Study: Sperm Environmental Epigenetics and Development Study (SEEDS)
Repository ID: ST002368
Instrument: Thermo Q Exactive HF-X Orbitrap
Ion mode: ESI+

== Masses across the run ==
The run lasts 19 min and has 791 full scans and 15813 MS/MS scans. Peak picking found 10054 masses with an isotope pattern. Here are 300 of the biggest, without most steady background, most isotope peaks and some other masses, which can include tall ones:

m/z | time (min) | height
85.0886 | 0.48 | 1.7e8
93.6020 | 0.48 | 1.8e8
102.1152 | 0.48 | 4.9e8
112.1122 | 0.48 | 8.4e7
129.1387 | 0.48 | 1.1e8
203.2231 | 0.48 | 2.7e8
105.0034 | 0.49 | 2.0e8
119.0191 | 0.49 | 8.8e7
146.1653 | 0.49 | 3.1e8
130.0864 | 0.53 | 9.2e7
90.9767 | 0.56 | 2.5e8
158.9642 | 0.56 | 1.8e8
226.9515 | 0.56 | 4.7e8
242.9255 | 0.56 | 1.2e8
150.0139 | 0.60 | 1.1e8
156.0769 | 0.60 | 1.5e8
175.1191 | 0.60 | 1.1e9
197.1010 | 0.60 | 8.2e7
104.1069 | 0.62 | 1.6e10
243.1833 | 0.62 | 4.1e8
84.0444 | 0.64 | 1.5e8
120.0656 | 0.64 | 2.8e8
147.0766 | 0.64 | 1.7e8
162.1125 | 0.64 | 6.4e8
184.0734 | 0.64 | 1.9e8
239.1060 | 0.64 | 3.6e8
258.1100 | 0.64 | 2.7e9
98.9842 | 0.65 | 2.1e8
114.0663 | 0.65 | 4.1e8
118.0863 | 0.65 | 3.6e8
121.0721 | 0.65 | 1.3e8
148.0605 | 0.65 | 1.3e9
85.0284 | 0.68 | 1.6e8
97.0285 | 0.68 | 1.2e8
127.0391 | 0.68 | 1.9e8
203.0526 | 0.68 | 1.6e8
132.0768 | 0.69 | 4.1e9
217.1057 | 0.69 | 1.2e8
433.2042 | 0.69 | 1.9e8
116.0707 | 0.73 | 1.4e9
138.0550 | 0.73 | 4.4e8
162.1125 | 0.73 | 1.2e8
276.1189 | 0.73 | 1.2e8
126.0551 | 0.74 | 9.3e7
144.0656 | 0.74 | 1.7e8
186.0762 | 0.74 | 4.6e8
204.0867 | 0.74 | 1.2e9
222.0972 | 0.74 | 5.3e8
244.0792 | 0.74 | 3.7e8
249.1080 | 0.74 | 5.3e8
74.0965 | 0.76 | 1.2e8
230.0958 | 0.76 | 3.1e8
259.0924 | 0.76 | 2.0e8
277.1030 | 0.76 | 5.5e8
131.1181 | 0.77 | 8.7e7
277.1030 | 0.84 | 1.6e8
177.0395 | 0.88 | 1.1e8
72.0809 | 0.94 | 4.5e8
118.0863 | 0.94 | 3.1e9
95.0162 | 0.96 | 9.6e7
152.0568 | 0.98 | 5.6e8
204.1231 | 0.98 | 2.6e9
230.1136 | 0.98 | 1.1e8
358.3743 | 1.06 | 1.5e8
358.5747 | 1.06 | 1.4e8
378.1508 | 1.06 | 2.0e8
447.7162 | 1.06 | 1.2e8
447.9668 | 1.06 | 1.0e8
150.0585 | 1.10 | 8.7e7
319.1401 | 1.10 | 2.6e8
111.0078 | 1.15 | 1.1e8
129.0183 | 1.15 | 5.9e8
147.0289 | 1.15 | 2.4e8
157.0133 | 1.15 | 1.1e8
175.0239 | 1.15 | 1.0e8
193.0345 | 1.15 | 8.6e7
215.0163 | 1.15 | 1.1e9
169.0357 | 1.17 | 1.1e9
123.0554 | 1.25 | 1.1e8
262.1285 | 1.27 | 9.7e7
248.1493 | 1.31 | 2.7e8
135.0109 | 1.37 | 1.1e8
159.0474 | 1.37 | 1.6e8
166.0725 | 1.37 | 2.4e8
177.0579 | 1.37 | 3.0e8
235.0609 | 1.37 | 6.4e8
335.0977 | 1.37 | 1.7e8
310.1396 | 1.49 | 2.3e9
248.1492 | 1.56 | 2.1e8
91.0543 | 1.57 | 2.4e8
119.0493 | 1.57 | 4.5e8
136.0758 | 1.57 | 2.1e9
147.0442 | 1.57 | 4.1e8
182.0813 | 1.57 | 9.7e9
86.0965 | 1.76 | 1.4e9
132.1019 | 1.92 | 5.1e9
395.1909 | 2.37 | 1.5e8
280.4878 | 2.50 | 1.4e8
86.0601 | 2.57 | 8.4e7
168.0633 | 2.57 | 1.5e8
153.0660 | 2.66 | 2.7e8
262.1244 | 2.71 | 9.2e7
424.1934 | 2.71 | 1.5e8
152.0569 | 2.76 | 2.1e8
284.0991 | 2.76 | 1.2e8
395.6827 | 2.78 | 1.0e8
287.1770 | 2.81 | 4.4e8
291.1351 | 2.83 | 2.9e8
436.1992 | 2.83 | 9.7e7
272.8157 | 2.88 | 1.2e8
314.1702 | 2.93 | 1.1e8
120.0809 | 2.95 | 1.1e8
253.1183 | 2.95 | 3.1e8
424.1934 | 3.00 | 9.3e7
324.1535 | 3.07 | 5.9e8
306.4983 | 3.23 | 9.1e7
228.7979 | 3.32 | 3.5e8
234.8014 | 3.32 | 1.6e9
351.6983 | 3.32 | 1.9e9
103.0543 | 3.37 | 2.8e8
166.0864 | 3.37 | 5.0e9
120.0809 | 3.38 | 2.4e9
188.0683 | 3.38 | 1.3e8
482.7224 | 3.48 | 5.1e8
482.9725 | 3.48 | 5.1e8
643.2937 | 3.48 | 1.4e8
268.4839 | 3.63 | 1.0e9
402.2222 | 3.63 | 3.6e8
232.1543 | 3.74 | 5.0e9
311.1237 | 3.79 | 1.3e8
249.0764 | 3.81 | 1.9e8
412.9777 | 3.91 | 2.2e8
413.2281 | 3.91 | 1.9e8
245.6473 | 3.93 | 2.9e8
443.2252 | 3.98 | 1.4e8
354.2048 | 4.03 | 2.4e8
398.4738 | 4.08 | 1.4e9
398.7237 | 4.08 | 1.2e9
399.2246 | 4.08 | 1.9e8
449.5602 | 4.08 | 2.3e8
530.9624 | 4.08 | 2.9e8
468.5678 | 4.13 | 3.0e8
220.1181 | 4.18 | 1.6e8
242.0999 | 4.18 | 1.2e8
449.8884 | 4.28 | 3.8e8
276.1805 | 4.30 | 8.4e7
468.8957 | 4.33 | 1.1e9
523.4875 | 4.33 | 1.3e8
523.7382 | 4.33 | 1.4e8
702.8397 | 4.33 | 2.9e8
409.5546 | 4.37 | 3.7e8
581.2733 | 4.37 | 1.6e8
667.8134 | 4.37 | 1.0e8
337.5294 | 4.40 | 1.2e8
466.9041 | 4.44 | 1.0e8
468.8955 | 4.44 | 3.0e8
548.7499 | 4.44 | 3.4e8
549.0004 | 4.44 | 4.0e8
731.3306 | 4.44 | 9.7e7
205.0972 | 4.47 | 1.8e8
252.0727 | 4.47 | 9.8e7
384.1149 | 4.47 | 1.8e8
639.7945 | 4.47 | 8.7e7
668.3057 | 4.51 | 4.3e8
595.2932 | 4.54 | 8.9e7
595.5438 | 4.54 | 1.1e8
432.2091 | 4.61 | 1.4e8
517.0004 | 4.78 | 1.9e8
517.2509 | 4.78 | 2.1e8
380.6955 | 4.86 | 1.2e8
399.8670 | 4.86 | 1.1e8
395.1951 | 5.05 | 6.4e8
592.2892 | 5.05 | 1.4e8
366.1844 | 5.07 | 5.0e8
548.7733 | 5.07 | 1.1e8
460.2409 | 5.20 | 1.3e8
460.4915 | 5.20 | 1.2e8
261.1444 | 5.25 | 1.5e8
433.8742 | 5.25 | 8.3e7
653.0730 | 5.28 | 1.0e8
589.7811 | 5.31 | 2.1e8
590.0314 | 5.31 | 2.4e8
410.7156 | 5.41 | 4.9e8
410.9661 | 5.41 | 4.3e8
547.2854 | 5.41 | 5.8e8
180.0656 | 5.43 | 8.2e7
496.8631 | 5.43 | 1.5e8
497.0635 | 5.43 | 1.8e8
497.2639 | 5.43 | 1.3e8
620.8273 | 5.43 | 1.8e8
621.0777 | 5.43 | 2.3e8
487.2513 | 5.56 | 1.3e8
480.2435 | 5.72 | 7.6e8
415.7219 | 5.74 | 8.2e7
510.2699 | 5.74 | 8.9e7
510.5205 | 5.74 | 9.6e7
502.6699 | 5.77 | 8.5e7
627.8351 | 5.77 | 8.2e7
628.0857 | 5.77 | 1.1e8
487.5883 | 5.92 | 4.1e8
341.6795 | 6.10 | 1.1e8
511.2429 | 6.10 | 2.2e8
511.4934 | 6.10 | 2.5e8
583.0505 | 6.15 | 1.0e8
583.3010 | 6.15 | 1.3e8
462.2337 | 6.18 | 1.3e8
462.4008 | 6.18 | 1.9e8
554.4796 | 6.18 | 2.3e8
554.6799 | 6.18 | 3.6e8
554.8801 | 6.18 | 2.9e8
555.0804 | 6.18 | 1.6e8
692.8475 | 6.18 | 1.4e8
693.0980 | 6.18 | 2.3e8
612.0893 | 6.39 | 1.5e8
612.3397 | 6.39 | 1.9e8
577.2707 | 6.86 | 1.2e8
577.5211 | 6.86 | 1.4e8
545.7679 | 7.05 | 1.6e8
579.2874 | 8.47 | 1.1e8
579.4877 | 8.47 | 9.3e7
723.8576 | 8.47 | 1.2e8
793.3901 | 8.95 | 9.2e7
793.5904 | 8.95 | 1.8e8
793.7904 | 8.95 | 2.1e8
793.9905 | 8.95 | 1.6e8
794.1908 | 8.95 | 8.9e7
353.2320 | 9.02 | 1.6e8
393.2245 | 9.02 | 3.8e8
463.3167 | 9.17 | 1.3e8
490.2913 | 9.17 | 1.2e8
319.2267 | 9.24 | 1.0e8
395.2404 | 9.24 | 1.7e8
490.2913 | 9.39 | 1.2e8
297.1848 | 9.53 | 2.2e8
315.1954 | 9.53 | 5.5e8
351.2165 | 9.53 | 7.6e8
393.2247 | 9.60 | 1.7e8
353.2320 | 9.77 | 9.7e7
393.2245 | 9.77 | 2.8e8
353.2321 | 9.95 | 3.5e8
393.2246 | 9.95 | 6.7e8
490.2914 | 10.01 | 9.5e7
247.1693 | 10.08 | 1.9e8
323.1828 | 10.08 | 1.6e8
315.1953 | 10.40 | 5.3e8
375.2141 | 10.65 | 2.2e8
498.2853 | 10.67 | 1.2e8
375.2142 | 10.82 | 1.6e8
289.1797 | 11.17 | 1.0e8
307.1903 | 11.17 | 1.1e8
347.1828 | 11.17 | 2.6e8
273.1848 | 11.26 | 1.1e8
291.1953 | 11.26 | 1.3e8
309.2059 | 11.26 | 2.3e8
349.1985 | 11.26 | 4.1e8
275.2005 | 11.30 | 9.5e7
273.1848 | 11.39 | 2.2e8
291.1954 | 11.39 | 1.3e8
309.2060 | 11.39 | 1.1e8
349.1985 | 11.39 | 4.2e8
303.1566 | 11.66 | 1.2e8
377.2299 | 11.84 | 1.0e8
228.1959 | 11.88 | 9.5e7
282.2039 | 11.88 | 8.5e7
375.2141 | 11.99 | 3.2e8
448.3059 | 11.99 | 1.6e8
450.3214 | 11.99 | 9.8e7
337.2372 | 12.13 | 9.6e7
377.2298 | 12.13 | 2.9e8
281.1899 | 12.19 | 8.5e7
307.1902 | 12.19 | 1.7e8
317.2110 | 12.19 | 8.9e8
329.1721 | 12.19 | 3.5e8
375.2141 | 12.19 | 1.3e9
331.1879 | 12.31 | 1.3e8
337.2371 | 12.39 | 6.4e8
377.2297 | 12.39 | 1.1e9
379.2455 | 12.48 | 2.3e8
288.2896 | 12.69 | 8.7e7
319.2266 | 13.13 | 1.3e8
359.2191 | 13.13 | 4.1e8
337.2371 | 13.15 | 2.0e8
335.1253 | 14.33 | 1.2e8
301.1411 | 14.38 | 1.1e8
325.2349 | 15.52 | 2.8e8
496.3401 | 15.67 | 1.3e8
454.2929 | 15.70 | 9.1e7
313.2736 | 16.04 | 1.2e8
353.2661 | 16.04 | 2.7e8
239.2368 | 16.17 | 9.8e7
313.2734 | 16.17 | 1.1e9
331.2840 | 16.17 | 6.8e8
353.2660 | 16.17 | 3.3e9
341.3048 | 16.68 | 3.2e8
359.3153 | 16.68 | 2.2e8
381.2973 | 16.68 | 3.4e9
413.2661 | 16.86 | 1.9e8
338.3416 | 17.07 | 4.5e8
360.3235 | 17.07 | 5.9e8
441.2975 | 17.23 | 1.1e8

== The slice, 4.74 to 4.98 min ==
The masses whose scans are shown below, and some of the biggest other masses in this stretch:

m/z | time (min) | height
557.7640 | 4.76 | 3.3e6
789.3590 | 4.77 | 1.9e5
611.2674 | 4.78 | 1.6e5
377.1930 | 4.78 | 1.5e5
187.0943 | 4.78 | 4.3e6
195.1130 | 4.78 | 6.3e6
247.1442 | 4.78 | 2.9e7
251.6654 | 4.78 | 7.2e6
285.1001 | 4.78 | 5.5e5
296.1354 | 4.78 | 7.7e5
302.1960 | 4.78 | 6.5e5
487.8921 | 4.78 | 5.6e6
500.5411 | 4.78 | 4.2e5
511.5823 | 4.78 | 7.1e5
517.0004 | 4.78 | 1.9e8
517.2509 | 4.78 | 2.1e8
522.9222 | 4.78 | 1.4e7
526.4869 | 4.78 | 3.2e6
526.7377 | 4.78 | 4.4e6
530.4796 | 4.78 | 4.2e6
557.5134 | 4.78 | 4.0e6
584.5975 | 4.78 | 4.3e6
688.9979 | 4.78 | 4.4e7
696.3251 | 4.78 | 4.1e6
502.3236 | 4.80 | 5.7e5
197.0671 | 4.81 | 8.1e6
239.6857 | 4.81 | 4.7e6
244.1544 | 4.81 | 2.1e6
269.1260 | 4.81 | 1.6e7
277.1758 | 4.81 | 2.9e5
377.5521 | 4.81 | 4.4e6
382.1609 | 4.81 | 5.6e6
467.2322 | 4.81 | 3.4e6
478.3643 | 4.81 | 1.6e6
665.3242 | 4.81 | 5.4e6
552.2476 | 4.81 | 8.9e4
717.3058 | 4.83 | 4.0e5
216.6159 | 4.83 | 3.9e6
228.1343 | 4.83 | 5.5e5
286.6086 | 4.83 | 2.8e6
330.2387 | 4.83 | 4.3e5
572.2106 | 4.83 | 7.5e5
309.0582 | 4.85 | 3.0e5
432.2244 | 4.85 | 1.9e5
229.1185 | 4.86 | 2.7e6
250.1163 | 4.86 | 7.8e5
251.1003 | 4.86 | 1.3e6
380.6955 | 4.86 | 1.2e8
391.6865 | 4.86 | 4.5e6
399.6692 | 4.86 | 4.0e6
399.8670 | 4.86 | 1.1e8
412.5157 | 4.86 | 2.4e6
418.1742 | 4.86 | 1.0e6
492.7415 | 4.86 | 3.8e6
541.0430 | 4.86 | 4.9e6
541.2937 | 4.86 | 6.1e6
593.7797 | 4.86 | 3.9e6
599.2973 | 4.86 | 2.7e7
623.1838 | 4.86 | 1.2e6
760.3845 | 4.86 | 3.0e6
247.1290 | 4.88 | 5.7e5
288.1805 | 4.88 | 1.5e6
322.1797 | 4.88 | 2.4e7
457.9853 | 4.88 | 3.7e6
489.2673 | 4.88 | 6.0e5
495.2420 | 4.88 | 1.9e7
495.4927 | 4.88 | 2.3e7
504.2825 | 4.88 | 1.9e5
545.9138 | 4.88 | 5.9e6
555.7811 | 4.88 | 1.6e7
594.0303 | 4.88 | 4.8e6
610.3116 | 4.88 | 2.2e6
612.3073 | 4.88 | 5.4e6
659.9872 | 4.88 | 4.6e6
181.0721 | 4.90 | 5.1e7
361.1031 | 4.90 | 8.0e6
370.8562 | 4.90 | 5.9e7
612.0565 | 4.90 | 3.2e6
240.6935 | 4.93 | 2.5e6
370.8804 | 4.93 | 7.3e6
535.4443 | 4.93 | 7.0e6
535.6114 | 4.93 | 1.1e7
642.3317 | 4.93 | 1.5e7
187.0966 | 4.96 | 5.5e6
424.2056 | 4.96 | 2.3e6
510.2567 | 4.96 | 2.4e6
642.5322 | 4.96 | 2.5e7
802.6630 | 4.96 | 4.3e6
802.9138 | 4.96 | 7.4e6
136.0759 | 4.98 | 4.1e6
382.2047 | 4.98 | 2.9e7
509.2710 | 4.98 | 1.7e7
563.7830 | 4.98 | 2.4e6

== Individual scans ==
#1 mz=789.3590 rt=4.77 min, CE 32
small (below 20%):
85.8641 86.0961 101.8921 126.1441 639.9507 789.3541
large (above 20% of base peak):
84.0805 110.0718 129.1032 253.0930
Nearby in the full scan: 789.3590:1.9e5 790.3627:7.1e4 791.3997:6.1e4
By mass alone: 110.0718 C5H8N3+, 86.0961 C5H12N+, 84.0805 C5H10N+. Often a marker: 110.0718 (histidine immonium), 86.0961 (leucine or isoleucine immonium), 84.0805 (lysine or pipecolate immonium); isomers are possible.

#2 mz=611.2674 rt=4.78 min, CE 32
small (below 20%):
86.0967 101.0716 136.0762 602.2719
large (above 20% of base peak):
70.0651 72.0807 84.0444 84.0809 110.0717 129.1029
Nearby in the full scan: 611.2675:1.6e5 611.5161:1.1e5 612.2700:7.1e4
Likely formula C24H40N6O11 ([M+Na]+, ion C24H40N6NaO11+). Another ion of the same compound would help confirm this.
Assigned peaks: 136.0762 C8H10NO+ | 129.1029 C6H13N2O+ | 110.0717 C5H8N3+ | 101.0716 C4H9N2O+ | 86.0967 C5H12N+ | 84.0809 C5H10N+ | 84.0444 C4H6NO+ | 72.0807 C4H10N+ | 70.0651 C4H8N+

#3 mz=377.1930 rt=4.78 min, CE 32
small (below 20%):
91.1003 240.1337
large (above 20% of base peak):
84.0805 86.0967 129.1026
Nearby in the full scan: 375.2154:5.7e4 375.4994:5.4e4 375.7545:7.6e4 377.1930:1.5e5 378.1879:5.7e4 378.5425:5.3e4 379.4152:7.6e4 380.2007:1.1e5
By mass alone: 129.1026 C6H13N2O+, 86.0967 C5H12N+, 84.0805 C5H10N+. Often a marker: 86.0967 (leucine or isoleucine immonium), 84.0805 (lysine or pipecolate immonium); isomers are possible. Formula candidates: C17H25N6O4+, score 0.19.

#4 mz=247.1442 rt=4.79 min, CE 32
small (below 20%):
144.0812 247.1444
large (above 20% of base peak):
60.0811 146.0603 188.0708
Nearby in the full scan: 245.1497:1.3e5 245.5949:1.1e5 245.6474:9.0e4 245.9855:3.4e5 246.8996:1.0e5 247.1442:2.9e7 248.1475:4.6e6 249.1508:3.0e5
C14H18N2O2, seen as [M+H]+. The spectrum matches Hypaphorine, C[N+](C)(C)C(Cc1c[nH]c2ccccc12)C(=O)[O-] (MSI level 2). Compound class: Carboxylic acids and derivatives.
Assigned peaks: 247.1444 precursor | 188.0708 C11H10NO2+ | 146.0603 C9H8NO+ | 144.0812 C10H10N+ | 60.0811 C3H10N+ protonated trimethylamine

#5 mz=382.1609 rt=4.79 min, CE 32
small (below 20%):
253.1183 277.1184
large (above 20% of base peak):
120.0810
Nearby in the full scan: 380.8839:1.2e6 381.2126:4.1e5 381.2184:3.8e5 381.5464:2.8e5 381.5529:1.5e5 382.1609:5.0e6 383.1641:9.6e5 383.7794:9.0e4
Likely formula C17H23N3O7 ([M+H]+, ion C17H24N3O7+). Class: Carboxylic acids and derivatives.
Assigned peaks: 277.1184 C14H17N2O4+ | 253.1183 C12H17N2O4+ | 120.0810 C8H10N+
Structure candidates for C17H23N3O7 [M+H]+, most likely first: 22% NC(CCC(=O)NC(Cc1ccccc1)C(=O)NC(CO)C(=O)O)C(=O)O (in silico) | 78% something else

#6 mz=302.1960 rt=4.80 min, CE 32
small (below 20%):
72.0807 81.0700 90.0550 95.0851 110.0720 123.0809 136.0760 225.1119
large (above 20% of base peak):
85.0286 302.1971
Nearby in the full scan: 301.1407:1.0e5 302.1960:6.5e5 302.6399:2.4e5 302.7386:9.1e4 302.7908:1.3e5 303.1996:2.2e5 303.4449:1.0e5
acylcarnitine; CAR 8:1;O; C15H27NO5; [M+H]+.
Assigned peaks: 302.1971 precursor | 225.1119 C12H17O4+ | 136.0760 C8H10NO+ | 123.0809 C8H11O+ | 95.0851 C7H11+ | 90.0550 C3H8NO2+ | 85.0286 C4H5O2+ | 81.0700 C6H9+ | 72.0807 C4H10N+

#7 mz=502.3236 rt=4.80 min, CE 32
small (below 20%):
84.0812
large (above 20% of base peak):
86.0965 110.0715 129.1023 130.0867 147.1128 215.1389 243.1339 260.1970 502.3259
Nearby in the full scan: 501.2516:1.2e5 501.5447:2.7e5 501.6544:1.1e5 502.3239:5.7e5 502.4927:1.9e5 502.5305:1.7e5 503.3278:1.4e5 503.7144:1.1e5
Likely formula C23H43N5O7 ([M+H]+, ion C23H44N5O7+). Class: Polypeptides.
Assigned peaks: 502.3259 precursor | 260.1970 C12H26N3O3+ | 243.1339 C11H19N2O4+ | 215.1389 C10H19N2O3+ | 147.1128 C6H15N2O2+ | 130.0867 C6H12NO2+ | 129.1023 C6H13N2O+ | 110.0715 C5H8N3+ | 86.0965 C5H12N+ | 84.0812 C5H10N+

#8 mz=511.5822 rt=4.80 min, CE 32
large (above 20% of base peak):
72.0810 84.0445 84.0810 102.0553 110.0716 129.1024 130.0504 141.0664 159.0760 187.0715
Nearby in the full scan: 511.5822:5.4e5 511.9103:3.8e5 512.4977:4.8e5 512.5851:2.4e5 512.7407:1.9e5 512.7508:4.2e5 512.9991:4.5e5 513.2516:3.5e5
By mass alone: 159.0760 C6H11N2O3+, 141.0664 C6H9N2O2+, 130.0504 C5H8NO3+, 129.1024 C6H13N2O+, 110.0716 C5H8N3+, 102.0553 C4H8NO2+, 84.0810 C5H10N+, 84.0445 C4H6NO+, 72.0810 C4H10N+. Often a marker: 110.0716 (histidine immonium), 84.0810 (lysine or pipecolate immonium), 84.0445 (glutamate or glutamine fragment); isomers are possible. The spectrum may be mixed.

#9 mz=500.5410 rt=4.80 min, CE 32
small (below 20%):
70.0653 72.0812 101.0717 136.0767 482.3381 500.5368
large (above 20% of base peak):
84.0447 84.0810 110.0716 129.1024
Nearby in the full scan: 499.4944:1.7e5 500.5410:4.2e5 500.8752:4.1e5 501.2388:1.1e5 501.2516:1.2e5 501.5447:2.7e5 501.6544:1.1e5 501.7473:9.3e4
By mass alone: 129.1024 C6H13N2O+, 110.0716 C5H8N3+, 84.0810 C5H10N+, 84.0447 C4H6NO+, 72.0812 C4H10N+, 70.0653 C4H8N+. Often a marker: 110.0716 (histidine immonium), 84.0810 (lysine or pipecolate immonium), 84.0447 (glutamate or glutamine fragment); isomers are possible. The spectrum may be mixed.

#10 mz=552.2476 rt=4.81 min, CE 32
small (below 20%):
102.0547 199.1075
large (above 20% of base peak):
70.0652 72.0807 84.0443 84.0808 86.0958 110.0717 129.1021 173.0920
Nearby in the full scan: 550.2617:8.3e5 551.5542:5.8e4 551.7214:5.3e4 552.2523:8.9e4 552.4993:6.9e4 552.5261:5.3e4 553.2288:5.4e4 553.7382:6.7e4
By mass alone: 173.0920 C7H13N2O3+, 129.1021 C6H13N2O+, 110.0717 C5H8N3+, 102.0547 C4H8NO2+, 84.0808 C5H10N+, 84.0443 C4H6NO+, 72.0807 C4H10N+, 70.0652 C4H8N+. Often a marker: 110.0717 (histidine immonium), 84.0808 (lysine or pipecolate immonium), 84.0443 (glutamate or glutamine fragment); isomers are possible. The spectrum may be mixed.

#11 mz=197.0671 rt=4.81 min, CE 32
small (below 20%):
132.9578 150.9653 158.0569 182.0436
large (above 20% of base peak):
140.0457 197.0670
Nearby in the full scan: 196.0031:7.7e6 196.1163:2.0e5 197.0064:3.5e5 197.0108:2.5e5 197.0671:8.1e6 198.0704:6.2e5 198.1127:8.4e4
Neutral formula C7H8N4O3 ([M+H]+); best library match 1,7-dimethyluric acid, SMILES Cn1c(=O)[nH]c2[nH]c(=O)n(C)c2c1=O. Class: Organoheterocyclic compounds / Imidazopyrimidines.
Assigned peaks: 197.0670 precursor | 158.0569 C5H8N3O3+ | 140.0457 C5H6N3O2+

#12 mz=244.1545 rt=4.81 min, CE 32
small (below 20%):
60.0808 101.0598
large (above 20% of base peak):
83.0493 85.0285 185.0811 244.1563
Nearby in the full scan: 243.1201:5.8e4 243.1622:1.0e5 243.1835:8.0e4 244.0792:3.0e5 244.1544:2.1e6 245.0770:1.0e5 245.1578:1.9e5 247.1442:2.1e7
CAR 5:1, C12H22NO4, [M]+ (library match).
Assigned peaks: 244.1563 precursor | 185.0811 C9H13O4+ | 101.0598 C5H9O2+ | 85.0285 C4H5O2+ | 83.0493 C5H7O+ | 60.0808 C3H10N+

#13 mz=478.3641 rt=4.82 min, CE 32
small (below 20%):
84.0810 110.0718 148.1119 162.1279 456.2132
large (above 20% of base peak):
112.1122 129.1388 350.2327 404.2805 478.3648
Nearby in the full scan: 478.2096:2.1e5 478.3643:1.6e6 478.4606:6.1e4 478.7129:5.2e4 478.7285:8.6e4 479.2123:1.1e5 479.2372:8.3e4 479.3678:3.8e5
Best ion formula, uncertain: C27H48N3O4+.
Assigned peaks: 478.3648 precursor | 404.2805 C24H38NO4+ | 350.2327 C20H32NO4+ | 162.1279 C11H16N+ | 148.1119 C10H14N+ | 129.1388 C7H17N2+ | 112.1122 C7H14N+ | 110.0718 C5H8N3+ | 84.0810 C5H10N+

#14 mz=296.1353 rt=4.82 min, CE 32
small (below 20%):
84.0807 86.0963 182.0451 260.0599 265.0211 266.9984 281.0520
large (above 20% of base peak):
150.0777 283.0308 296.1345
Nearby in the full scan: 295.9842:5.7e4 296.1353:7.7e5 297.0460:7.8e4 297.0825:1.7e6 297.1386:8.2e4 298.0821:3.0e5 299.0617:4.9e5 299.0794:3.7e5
Mass differences fit C6H10O4 to 150.0777. Formula candidates: C12H18N5O4+, score 0.76. The first would be C12H17N5O4 as [M+H]+. Under C12H18N5O4+: peaks explained: 182.0451 C8H8NO4+, 150.0777 C6H8N5+.

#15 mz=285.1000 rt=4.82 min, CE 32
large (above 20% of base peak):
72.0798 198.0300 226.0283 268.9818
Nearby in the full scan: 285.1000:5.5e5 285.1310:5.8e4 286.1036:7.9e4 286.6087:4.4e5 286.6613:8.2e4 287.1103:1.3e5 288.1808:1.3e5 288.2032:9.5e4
Comes out with scan 4, and the two masses fit one molecule, C14H18N2O2, as [M+H]+ there and [M+K]+ here. The ion is then C14H18KN2O2+.

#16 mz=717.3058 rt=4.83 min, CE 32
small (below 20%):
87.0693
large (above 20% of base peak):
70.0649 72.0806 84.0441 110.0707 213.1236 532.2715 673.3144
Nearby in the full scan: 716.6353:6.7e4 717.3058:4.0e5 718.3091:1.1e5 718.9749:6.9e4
By mass alone: 84.0441 C4H6NO+, 72.0806 C4H10N+, 70.0649 C4H8N+. Often a marker: 84.0441 (glutamate or glutamine fragment), 70.0649 (proline immonium); isomers are possible.

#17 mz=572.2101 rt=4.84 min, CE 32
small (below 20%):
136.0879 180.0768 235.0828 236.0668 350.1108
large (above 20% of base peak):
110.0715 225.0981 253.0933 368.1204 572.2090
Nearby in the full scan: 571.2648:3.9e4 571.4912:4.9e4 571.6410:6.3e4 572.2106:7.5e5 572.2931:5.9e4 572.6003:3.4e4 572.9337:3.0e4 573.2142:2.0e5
Likely formula C25H29N7O9 ([M+H]+, ion C25H30N7O9+). Class: Polypeptides.
Assigned peaks: 572.2090 precursor | 368.1204 C14H18N5O7+ | 350.1108 C14H16N5O6+ | 253.0933 C10H13N4O4+ | 236.0668 C10H10N3O4+ | 235.0828 C10H11N4O3+ | 180.0768 C8H10N3O2+ | 136.0879 C7H10N3+ | 110.0715 C5H8N3+
Structure candidates for C25H29N7O9 [M+H]+, most likely first: 22% NC(CC(=O)O)C(=O)NC(Cc1cnc[nH]1)C(=O)NC(CC(=O)O)C(=O)NC(Cc1c[nH]c2ccccc12)C(=O)O (in silico) | 78% something else

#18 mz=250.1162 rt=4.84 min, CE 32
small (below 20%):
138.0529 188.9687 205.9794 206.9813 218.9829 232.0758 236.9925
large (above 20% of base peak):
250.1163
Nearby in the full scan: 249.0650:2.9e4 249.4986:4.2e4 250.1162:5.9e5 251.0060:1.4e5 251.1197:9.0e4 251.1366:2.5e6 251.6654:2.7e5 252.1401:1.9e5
Ion formula C10H17N3NaO3+; adduct and structure open. Another ion of the same compound would help confirm this.

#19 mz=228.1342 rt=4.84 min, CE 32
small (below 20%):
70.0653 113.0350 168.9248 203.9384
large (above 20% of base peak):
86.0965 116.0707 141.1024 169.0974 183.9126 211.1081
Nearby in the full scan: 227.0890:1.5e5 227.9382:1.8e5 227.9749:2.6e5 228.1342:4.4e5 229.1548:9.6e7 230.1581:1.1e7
Ion formula C10H18N3O3+; adduct and structure open. Class: Carboxylic acids and derivatives.
Assigned peaks: 211.1081 C10H15N2O3+ | 169.0974 C8H13N2O2+ | 141.1024 C7H13N2O+ | 116.0707 C5H10NO2+ | 113.0350 C4H5N2O2+ | 86.0965 C5H12N+ | 70.0653 C4H8N+
Structure candidates for C10H17N3O3 [M+H]+, most likely first: 16% CC(C)CC1NC(=O)C(CC(N)=O)NC1=O | 8% Cordycedipeptide A, CCC(C)C1NC(=O)C(CC(N)=O)NC1=O | 76% something else

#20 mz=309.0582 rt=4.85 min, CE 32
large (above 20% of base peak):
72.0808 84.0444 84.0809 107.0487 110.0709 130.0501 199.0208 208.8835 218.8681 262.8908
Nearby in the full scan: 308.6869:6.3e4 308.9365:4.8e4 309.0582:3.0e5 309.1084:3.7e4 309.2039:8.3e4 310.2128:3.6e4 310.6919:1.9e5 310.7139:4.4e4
By mass alone: 130.0501 C5H8NO3+, 110.0709 C5H8N3+, 84.0809 C5H10N+, 84.0444 C4H6NO+, 72.0808 C4H10N+. Often a marker: 110.0709 (histidine immonium), 84.0809 (lysine or pipecolate immonium), 84.0444 (glutamate or glutamine fragment); isomers are possible.

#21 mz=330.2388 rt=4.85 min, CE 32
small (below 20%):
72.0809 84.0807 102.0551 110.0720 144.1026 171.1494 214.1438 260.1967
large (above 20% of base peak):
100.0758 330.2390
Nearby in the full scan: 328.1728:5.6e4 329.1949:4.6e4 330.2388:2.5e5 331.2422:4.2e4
Likely formula C16H31N3O4 ([M+H]+, ion C16H32N3O4+).
Assigned peaks: 330.2390 precursor | 260.1967 C12H26N3O3+ | 214.1438 C11H20NO3+ | 171.1494 C9H19N2O+ | 144.1026 C7H14NO2+ | 110.0720 C5H8N3+ | 102.0551 C4H8NO2+ | 100.0758 C5H10NO+ | 84.0807 C5H10N+ | 72.0809 C4H10N+
Structure candidates for C16H31N3O4 [M+H]+, most likely first: 11% CC(=O)NCCCNCCCCNC(=O)CCCCCC(=O)O (in silico) | 89% something else

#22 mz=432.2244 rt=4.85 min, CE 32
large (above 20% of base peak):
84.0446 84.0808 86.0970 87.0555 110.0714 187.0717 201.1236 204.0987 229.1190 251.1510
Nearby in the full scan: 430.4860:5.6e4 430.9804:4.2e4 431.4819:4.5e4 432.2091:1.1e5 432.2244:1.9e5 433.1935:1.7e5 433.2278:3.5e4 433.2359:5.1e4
Best ion formula, uncertain: C21H30N5O5+. The call may need more than this one scan.
Assigned peaks: 251.1510 C12H19N4O2+ | 229.1190 C10H17N2O4+ | 204.0987 C7H14N3O4+ | 201.1236 C9H17N2O3+ | 187.0717 C7H11N2O4+ | 110.0714 C5H8N3+ | 87.0555 C3H7N2O+ | 86.0970 C5H12N+ | 84.0808 C5H10N+ | 84.0446 C4H6NO+

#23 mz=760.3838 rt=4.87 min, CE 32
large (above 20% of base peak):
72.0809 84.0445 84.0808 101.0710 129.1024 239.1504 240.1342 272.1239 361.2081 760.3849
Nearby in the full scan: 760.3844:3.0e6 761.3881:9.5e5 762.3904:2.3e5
Likely formula C31H53N9O13 ([M+H]+, ion C31H54N9O13+). Class: Carboxylic acids and derivatives.
Assigned peaks: 760.3849 precursor | 361.2081 C15H29N4O6+ | 272.1239 C11H18N3O5+ | 240.1342 C11H18N3O3+ | 239.1504 C11H19N4O2+ | 129.1024 C6H13N2O+ | 101.0710 C4H9N2O+ | 84.0808 C5H10N+ | 84.0445 C4H6NO+ | 72.0809 C4H10N+
Structure candidates for C31H53N9O13 [M+H]+, most likely first: 11% CC(C)C(NC(=O)C(CC(=O)O)NC(=O)C(CCCCN)NC(=O)C(CCC(N)=O)NC(=O)C(NC(=O)CNC(=O)C(N)CC(=O)O)C(C)C)C(=O)O (in silico) | 89% something else

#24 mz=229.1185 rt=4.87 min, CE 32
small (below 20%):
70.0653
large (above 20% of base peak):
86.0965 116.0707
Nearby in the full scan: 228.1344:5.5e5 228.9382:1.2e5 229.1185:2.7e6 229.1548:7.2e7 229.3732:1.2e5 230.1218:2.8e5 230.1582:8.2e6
Ion formula C10H17N2O4+; adduct and structure open. May be an in-source fragment.
Assigned peaks: 116.0707 C5H10NO2+ | 86.0965 C5H12N+ | 70.0653 C4H8N+

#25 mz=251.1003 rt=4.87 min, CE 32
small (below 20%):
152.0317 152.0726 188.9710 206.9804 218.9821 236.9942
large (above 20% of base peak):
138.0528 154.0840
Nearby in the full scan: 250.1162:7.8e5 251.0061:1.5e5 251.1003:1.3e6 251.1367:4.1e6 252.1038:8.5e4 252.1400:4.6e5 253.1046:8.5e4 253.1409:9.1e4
Likely formula C10H16N2O4 ([M+Na]+, ion C10H16N2NaO4+). Class: Carboxylic acids and derivatives. The spectrum may be mixed.
Assigned peaks: 154.0840 C6H13NNaO2+ | 152.0317 C5H7NNaO3+ | 138.0528 C5H9NNaO2+

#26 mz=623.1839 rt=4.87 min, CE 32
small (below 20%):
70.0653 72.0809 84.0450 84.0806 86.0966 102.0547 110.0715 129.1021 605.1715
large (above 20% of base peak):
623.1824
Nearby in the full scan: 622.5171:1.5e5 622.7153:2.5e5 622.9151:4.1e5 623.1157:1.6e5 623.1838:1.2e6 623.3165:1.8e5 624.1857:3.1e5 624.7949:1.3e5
Formula candidates: C25H26F3N8O8+, score 1.00. The first would be C25H25F3N8O8 as [M+H]+. Under C25H26F3N8O8+: fragment formulas: 605.1715 C25H24F3N8O7+, 129.1021 C6H13N2O+, 110.0715 C5H8N3+, 102.0547 C4H8NO2+, 86.0966 C5H12N+, 84.0806 C5H10N+, 84.0450 C4H6NO+, 72.0809 C4H10N+, 70.0653 C4H8N+. The spectrum may be mixed.

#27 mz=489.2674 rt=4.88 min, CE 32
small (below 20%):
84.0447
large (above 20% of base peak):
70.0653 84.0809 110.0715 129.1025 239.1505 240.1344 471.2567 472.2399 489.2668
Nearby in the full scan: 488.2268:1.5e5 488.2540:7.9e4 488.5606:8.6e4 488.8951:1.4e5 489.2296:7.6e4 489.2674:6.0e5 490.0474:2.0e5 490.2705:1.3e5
Likely formula C20H36N6O8 ([M+H]+, ion C20H37N6O8+). Class: Carboxylic acids and derivatives.
Assigned peaks: 489.2668 precursor | 472.2399 C20H34N5O8+ | 471.2567 C20H35N6O7+ | 240.1344 C11H18N3O3+ | 239.1505 C11H19N4O2+ | 129.1025 C6H13N2O+ | 110.0715 C5H8N3+ | 84.0809 C5H10N+ | 84.0447 C4H6NO+ | 70.0653 C4H8N+
Structure candidates for C20H36N6O8 [M+H]+, most likely first: 18% CC(C)C(NC(=O)C(CC(=O)O)NC(=O)C(CCCCN)NC(=O)C(N)CCC(N)=O)C(=O)O (in silico) | 82% something else

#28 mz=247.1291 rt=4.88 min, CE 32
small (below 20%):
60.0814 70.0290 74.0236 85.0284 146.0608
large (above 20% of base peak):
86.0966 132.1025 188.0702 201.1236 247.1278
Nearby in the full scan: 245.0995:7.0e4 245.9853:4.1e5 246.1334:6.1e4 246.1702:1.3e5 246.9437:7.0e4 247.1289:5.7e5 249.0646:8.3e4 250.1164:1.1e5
Likely formula C10H18N2O5 ([M+H]+, ion C10H19N2O5+).
Assigned peaks: 247.1278 precursor | 201.1236 C9H17N2O3+ | 146.0608 C9H8NO+ | 132.1025 C6H14NO2+ | 86.0966 C5H12N+ | 85.0284 C4H5O2+ | 74.0236 C2H4NO2+ | 70.0290 C3H4NO+ | 60.0814 C3H10N+
Structure candidates for C10H18N2O5 [M+H]+, most likely first: 43% beta-Aspartylleucine, CC(C)CC(NC(=O)CC(N)C(=O)O)C(=O)O | 3% Asp-Ile, CCC(C)C(NC(=O)C(N)CC(=O)O)C(=O)O | 54% something else

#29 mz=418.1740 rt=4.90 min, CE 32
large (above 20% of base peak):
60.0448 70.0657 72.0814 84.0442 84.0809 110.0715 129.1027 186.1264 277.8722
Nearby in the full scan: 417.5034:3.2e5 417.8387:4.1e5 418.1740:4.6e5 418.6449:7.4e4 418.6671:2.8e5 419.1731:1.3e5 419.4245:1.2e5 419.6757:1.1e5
By mass alone: 129.1027 C6H13N2O+, 110.0715 C5H8N3+, 84.0809 C5H10N+, 84.0442 C4H6NO+, 72.0814 C4H10N+, 70.0657 C4H8N+, 60.0448 C2H6NO+. Often a marker: 110.0715 (histidine immonium), 84.0809 (lysine or pipecolate immonium), 84.0442 (glutamate or glutamine fragment); isomers are possible. Formula candidates: C22H25N3NaO4+, score 0.09. The spectrum may be mixed.

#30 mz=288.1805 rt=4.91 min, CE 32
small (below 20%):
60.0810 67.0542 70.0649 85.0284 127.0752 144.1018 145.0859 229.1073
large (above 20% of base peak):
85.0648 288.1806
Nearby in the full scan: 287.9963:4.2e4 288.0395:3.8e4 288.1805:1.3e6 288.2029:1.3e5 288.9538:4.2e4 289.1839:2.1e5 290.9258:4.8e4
Ion formula C14H26NO5+; adduct and structure open.
Assigned peaks: 288.1806 precursor | 229.1073 C11H17O5+ | 145.0859 C7H13O3+ | 144.1018 C7H14NO2+ | 127.0752 C7H11O2+ | 85.0648 C5H9O+ | 85.0284 C4H5O2+ | 70.0649 C4H8N+ | 67.0542 C5H7+ | 60.0810 C3H10N+

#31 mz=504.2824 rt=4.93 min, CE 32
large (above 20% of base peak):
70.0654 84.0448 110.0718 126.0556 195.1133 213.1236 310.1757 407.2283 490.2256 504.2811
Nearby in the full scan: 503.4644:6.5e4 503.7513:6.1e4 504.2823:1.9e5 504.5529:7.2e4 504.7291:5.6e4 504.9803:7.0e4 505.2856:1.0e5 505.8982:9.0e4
[M+H]+ of C25H37N5O6; probably O=C(O)C1CCCN1C(=O)C1CCCN1C(=O)C1CCCN1C(=O)C1CCCN1C(=O)C1CCCN1 or a near isomer. The spectrum may be mixed.
Assigned peaks: 504.2811 precursor | 407.2283 C20H31N4O5+ | 310.1757 C15H24N3O4+ | 213.1236 C10H17N2O3+ | 195.1133 C10H15N2O2+ | 126.0556 C6H8NO2+ | 110.0718 C5H8N3+ | 84.0448 C4H6NO+ | 70.0654 C4H8N+

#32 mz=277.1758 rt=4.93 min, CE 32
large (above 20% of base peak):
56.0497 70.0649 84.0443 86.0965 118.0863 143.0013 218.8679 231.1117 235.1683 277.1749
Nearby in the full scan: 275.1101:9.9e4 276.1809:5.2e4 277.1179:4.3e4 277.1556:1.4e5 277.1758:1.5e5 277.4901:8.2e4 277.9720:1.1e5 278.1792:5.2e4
By mass alone: 118.0863 C5H12NO2+, 86.0965 C5H12N+, 84.0443 C4H6NO+, 70.0649 C4H8N+, 56.0497 C3H6N+. Often a marker: 86.0965 (leucine or isoleucine immonium), 84.0443 (glutamate or glutamine fragment), 70.0649 (proline immonium); isomers are possible. The spectrum may be mixed.

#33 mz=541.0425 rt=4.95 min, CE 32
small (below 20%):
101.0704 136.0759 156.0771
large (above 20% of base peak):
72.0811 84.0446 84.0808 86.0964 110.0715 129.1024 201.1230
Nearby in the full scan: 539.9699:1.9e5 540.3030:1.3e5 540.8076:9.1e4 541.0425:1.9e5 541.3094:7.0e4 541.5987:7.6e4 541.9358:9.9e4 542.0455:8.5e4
By mass alone: 156.0771 C6H10N3O2+, 136.0759 C8H10NO+, 129.1024 C6H13N2O+, 110.0715 C5H8N3+, 86.0964 C5H12N+, 84.0808 C5H10N+, 84.0446 C4H6NO+, 72.0811 C4H10N+. Often a marker: 136.0759 (tyrosine immonium), 110.0715 (histidine immonium), 86.0964 (leucine or isoleucine immonium); isomers are possible. The spectrum may be mixed.

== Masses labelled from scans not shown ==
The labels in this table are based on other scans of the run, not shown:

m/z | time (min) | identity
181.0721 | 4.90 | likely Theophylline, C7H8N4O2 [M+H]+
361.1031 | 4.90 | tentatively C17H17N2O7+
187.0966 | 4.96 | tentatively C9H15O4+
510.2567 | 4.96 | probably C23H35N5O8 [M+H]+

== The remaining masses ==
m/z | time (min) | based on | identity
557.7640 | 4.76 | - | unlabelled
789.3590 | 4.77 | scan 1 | unlabelled
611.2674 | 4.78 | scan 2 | probably C24H40N6O11 [M+Na]+
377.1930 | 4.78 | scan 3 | unlabelled
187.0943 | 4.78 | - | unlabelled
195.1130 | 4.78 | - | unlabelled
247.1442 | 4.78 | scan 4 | putatively Hypaphorine, C14H18N2O2 [M+H]+
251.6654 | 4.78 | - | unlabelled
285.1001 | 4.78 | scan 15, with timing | probably [M+K]+ of the molecule that gives 247.1442 (putatively Hypaphorine)
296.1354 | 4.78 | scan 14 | unlabelled
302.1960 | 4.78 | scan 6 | CAR 8:1;O, C15H27NO5 [M+H]+
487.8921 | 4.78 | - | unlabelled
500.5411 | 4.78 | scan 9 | unlabelled
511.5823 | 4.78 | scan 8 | unlabelled
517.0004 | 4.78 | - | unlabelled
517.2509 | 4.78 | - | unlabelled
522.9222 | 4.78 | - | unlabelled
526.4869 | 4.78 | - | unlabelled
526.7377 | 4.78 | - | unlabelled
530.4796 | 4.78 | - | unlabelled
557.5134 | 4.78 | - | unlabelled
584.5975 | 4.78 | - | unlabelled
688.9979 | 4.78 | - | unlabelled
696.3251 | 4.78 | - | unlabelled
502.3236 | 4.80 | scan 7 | probably C23H43N5O7 [M+H]+
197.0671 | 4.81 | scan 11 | putatively 1,7-dimethyluric acid, C7H8N4O3 [M+H]+
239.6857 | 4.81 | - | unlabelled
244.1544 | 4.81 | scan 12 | putatively CAR 5:1, C12H22NO4 [M]+
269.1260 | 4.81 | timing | probably [M+Na]+ of the molecule that gives 247.1442 (putatively Hypaphorine)
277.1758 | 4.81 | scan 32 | unlabelled
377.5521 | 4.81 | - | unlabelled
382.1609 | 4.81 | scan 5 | probably C17H23N3O7 [M+H]+
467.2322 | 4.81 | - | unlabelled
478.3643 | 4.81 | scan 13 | tentatively C27H48N3O4+
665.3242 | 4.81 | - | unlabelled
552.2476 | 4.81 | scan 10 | unlabelled
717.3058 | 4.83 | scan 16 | unlabelled
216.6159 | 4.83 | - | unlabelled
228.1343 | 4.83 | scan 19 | C10H18N3O3+
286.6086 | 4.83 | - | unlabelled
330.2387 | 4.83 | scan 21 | probably C16H31N3O4 [M+H]+
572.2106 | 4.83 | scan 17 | probably C25H29N7O9 [M+H]+
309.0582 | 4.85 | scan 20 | unlabelled
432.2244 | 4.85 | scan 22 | tentatively C21H30N5O5+
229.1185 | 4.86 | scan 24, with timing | probably [M+H]+ of the molecule that gives 251.1003 (C10H16N2O4)
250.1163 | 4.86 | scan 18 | probably C10H17N3NaO3+
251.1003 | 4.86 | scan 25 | probably C10H16N2O4 [M+Na]+ (the spectrum may be mixed)
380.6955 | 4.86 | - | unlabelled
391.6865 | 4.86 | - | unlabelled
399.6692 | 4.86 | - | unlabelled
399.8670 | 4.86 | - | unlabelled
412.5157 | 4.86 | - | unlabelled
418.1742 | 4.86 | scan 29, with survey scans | probably an isotope peak of 417.8394
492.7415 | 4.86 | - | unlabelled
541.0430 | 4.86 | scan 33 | unlabelled
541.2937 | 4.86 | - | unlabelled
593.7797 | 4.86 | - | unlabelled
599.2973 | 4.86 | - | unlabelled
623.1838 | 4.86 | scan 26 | unlabelled
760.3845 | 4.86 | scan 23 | probably C31H53N9O13 [M+H]+
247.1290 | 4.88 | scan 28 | probably C10H18N2O5 [M+H]+
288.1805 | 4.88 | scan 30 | C14H26NO5+
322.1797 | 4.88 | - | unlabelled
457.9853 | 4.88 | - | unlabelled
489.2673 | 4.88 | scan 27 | probably C20H36N6O8 [M+H]+
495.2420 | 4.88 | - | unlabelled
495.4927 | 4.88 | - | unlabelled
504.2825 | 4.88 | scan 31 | likely O=C(O)C1CCCN1C(=O)C1CCCN1C(=O)C1CCCN1C(=O)C1CCCN1C(=O)C1CCCN1 or an isomer, C25H37N5O6 [M+H]+ (the spectrum may be mixed)
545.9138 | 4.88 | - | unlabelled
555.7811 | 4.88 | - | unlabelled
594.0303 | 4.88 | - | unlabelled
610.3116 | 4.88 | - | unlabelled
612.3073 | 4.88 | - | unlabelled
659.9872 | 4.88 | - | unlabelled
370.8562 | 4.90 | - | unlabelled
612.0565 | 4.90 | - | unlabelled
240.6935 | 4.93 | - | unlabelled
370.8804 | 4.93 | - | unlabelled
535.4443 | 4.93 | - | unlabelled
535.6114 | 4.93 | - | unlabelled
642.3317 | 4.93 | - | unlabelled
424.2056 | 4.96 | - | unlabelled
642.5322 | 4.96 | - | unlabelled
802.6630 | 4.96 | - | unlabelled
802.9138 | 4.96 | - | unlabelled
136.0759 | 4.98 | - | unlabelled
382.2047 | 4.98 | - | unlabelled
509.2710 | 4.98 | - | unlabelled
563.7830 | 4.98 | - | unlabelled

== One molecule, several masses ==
- At 4.78 min, 3 masses probably come from one molecule, putatively Hypaphorine (C14H18N2O2): 247.1442 [M+H]+, 269.1260 [M+Na]+ and 285.1001 [M+K]+.
- At 4.86 min, 2 masses probably come from one molecule, C10H16N2O4: 251.1003 [M+Na]+ and 229.1185 [M+H]+.